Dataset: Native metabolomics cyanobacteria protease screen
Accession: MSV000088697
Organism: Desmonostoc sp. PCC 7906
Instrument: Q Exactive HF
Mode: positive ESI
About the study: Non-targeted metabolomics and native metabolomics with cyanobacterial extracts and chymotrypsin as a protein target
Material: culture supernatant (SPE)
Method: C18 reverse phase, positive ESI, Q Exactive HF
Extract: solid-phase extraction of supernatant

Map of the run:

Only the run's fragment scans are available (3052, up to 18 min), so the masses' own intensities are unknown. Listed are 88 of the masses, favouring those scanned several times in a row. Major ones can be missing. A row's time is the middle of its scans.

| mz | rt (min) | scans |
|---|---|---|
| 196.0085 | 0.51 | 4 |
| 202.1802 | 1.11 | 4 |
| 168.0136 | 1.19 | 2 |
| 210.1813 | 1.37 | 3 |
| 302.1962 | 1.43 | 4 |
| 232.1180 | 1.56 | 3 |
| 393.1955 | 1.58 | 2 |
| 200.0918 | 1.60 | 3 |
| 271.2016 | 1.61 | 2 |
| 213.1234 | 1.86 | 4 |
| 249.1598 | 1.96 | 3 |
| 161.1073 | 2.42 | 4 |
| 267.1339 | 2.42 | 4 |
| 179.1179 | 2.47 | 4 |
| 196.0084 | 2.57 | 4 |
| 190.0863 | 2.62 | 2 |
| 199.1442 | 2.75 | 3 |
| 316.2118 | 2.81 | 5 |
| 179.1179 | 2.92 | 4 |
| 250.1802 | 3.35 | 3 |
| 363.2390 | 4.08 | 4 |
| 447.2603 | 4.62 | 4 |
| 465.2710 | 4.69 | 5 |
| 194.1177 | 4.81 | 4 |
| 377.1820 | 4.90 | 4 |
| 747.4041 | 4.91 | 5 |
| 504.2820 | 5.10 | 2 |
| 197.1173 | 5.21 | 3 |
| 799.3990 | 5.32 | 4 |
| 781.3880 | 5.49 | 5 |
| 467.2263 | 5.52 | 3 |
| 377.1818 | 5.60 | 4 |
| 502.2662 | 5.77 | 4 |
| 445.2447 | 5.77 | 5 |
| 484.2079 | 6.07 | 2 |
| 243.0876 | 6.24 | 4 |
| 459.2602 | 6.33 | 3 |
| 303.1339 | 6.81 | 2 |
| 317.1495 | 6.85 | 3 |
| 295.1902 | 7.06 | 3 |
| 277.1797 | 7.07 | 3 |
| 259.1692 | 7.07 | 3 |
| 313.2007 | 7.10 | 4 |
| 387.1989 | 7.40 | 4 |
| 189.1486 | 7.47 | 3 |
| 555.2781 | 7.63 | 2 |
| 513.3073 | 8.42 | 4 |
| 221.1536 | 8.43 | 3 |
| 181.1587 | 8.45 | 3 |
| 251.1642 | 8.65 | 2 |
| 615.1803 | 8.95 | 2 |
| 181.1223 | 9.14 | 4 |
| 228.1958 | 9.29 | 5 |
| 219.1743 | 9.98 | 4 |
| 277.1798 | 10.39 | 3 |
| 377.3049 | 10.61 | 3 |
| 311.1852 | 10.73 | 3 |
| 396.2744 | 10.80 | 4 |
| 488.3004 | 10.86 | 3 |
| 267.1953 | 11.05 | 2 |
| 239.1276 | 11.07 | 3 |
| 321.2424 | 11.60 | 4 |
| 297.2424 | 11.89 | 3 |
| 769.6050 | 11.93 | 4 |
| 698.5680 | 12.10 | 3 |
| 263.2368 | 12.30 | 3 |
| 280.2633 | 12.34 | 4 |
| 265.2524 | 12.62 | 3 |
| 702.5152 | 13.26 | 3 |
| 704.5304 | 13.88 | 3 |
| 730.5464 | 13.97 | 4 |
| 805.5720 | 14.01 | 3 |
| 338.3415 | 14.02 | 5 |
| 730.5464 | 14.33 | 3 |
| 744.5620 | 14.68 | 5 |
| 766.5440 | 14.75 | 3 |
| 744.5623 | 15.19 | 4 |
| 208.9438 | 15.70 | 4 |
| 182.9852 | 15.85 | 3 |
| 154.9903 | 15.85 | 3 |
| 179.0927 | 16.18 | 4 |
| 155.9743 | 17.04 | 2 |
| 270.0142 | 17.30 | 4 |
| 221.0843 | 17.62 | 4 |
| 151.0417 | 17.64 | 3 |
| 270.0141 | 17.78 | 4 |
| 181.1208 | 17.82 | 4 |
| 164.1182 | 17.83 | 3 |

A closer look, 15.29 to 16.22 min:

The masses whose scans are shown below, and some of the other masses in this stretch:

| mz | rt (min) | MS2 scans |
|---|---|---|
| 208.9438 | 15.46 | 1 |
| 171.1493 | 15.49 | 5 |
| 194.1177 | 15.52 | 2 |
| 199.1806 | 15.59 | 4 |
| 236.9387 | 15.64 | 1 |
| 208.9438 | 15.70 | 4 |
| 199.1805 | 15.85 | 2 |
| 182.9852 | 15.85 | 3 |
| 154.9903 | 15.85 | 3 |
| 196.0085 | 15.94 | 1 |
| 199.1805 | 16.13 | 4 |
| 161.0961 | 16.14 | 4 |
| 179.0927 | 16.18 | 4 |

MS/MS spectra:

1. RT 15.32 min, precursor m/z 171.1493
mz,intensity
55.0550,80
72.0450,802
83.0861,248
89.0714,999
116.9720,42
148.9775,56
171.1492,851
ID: Ion C9H19N2O+, likely [M+H]+ of C9H18N2O; structure open.
Ranked candidates for C9H18N2O [M+H]+: 3-Cyclohexyl-1,1-dimethylurea, CN(C)C(=O)NC1CCCCC1 0.28; other 0.72
Fragment ions: m/z 55.0550 C4H7+ (C5H12N2O lost); m/z 72.0450 C3H6NO+ (C6H13N lost); m/z 83.0861 C6H11+ (C3H8N2O lost); m/z 89.0714 C3H9N2O+ (C6H10 lost); m/z 171.1492 precursor

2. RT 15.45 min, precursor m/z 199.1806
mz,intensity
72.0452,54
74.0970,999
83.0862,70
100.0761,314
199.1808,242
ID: Ion C11H23N2O+, likely [M+H]+ of C11H22N2O; structure open.
Ranked candidates for C11H22N2O [M+H]+: 3-cyclohexyl-1,1-diethylurea, CCN(CC)C(=O)NC1CCCCC1 0.20; other 0.80
Fragment ions: m/z 72.0452 C3H6NO+ (C8H17N lost); m/z 74.0970 C4H12N+ (C7H11NO lost); m/z 83.0862 C6H11+ (C5H12N2O lost); m/z 100.0761 C5H10NO+ (C6H13N lost); m/z 199.1808 precursor

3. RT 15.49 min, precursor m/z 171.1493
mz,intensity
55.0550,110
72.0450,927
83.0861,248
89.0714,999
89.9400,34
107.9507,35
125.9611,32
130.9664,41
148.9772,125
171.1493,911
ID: Ion C9H19N2O+, likely [M+H]+ of C9H18N2O; structure open.
Ranked candidates for C9H18N2O [M+H]+: 3-Cyclohexyl-1,1-dimethylurea, CN(C)C(=O)NC1CCCCC1 0.28; other 0.72
Fragment ions: m/z 55.0550 C4H7+ (C5H12N2O lost); m/z 72.0450 C3H6NO+ (C6H13N lost); m/z 83.0861 C6H11+ (C3H8N2O lost); m/z 89.0714 C3H9N2O+ (C6H10 lost); m/z 171.1493 precursor

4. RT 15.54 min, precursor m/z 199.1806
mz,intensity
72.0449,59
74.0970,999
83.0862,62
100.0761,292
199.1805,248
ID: Ion C11H23N2O+, likely [M+H]+ of C11H22N2O; structure open.
Ranked candidates for C11H22N2O [M+H]+: 3-cyclohexyl-1,1-diethylurea, CCN(CC)C(=O)NC1CCCCC1 0.20; other 0.80
Fragment ions: m/z 72.0449 C3H6NO+ (C8H17N lost); m/z 74.0970 C4H12N+ (C7H11NO lost); m/z 83.0862 C6H11+ (C5H12N2O lost); m/z 100.0761 C5H10NO+ (C6H13N lost); m/z 199.1805 precursor

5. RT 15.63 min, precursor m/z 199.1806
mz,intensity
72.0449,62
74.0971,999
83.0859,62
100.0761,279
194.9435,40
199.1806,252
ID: Ion C11H23N2O+, likely [M+H]+ of C11H22N2O; structure open.
Ranked candidates for C11H22N2O [M+H]+: 3-cyclohexyl-1,1-diethylurea, CCN(CC)C(=O)NC1CCCCC1 0.20; other 0.80
Fragment ions: m/z 72.0449 C3H6NO+ (C8H17N lost); m/z 74.0971 C4H12N+ (C7H11NO lost); m/z 83.0859 C6H11+ (C5H12N2O lost); m/z 100.0761 C5H10NO+ (C6H13N lost); m/z 199.1806 precursor

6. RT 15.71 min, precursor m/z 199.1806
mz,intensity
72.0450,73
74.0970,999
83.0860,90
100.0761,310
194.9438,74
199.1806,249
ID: Ion C11H23N2O+, likely [M+H]+ of C11H22N2O; structure open.
Ranked candidates for C11H22N2O [M+H]+: 3-cyclohexyl-1,1-diethylurea, CCN(CC)C(=O)NC1CCCCC1 0.20; other 0.80
Fragment ions: m/z 72.0450 C3H6NO+ (C8H17N lost); m/z 74.0970 C4H12N+ (C7H11NO lost); m/z 83.0860 C6H11+ (C5H12N2O lost); m/z 100.0761 C5H10NO+ (C6H13N lost); m/z 199.1806 precursor

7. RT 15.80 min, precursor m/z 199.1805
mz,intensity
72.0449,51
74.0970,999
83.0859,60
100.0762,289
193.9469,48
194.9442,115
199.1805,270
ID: Ion C11H23N2O+, likely [M+H]+ of C11H22N2O; structure open. Likely class: Organic carbonic acids and derivatives.
Ranked candidates for C11H22N2O [M+H]+: 3-cyclohexyl-1,1-diethylurea, CCN(CC)C(=O)NC1CCCCC1 0.20; other 0.80
Fragment ions: m/z 72.0449 C3H6NO+ (C8H17N lost); m/z 74.0970 C4H12N+ (C7H11NO lost); m/z 83.0859 C6H11+ (C5H12N2O lost); m/z 100.0762 C5H10NO+ (C6H13N lost); m/z 199.1805 precursor

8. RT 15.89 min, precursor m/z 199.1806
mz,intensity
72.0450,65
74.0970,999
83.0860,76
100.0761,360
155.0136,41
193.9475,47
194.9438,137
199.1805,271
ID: Ion C11H23N2O+, likely [M+H]+ of C11H22N2O; structure open. Likely class: Organic carbonic acids and derivatives.
Ranked candidates for C11H22N2O [M+H]+: 3-cyclohexyl-1,1-diethylurea, CCN(CC)C(=O)NC1CCCCC1 0.20; other 0.80
Fragment ions: m/z 72.0450 C3H6NO+ (C8H17N lost); m/z 74.0970 C4H12N+ (C7H11NO lost); m/z 83.0860 C6H11+ (C5H12N2O lost); m/z 100.0761 C5H10NO+ (C6H13N lost); m/z 199.1805 precursor

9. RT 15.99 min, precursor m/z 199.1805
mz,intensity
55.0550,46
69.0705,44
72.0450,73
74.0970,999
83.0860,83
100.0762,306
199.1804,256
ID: Ion C11H23N2O+, likely [M+H]+ of C11H22N2O; structure open.
Ranked candidates for C11H22N2O [M+H]+: 3-cyclohexyl-1,1-diethylurea, CCN(CC)C(=O)NC1CCCCC1 0.20; other 0.80
Fragment ions: m/z 55.0550 C4H7+ (C7H16N2O lost); m/z 69.0705 C5H9+ (C6H14N2O lost); m/z 72.0450 C3H6NO+ (C8H17N lost); m/z 74.0970 C4H12N+ (C7H11NO lost); m/z 83.0860 C6H11+ (C5H12N2O lost); m/z 100.0762 C5H10NO+ (C6H13N lost); m/z 199.1804 precursor

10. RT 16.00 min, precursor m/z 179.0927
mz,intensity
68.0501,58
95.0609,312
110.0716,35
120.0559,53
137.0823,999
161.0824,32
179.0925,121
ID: The ion is C8H11N4O+.
Fragment ions: m/z 68.0501 C4H6N+ (C4H5N3O lost); m/z 95.0609 C5H7N2+ (C3H4N2O lost); m/z 120.0559 C6H6N3+ (C2H5NO lost); m/z 137.0823 C6H9N4+ (C2H2O lost); m/z 179.0925 precursor

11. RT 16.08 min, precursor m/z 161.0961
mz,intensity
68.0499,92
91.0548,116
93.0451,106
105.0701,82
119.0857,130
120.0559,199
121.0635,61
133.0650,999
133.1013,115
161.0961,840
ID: The ion is C11H13O+.
Ranked candidates for C11H14O2 [M+H-H2O]+: 3-(4-ethylphenyl)propanoic Acid, CCc1ccc(CCC(=O)O)cc1 0.12; Ethyl 3-phenylpropionate, CCOC(=O)CCc1ccccc1 0.06; other 0.82
Fragment ions: m/z 91.0548 C7H7+ (C4H6O lost); m/z 105.0701 C8H9+ (C3H4O lost); m/z 119.0857 C9H11+ (C2H2O lost); m/z 133.0650 C9H9O+ (C2H4 lost); m/z 133.1013 C10H13+ (CO lost); m/z 161.0961 precursor

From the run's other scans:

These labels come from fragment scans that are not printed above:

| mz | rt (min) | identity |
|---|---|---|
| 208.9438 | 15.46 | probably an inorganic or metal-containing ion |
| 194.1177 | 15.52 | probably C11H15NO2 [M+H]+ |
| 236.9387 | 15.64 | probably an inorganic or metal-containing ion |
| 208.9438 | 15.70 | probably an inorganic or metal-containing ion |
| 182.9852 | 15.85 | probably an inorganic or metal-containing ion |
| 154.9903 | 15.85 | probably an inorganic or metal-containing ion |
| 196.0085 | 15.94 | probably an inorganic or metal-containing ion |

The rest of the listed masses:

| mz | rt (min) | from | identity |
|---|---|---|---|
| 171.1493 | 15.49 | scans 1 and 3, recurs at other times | probably C9H18N2O [M+H]+ (perhaps background, or a peak's tail) |
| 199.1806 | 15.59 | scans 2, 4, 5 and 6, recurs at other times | probably C11H22N2O [M+H]+ (perhaps background, or a peak's tail) |
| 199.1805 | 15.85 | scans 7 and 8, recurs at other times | probably C11H22N2O [M+H]+ (perhaps background, or a peak's tail) |
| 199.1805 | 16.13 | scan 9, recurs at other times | probably C11H22N2O [M+H]+ (perhaps background, or a peak's tail) |
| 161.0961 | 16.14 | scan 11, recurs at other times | C11H13O+ (perhaps background, or a peak's tail) |
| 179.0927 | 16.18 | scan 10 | C8H11N4O+ |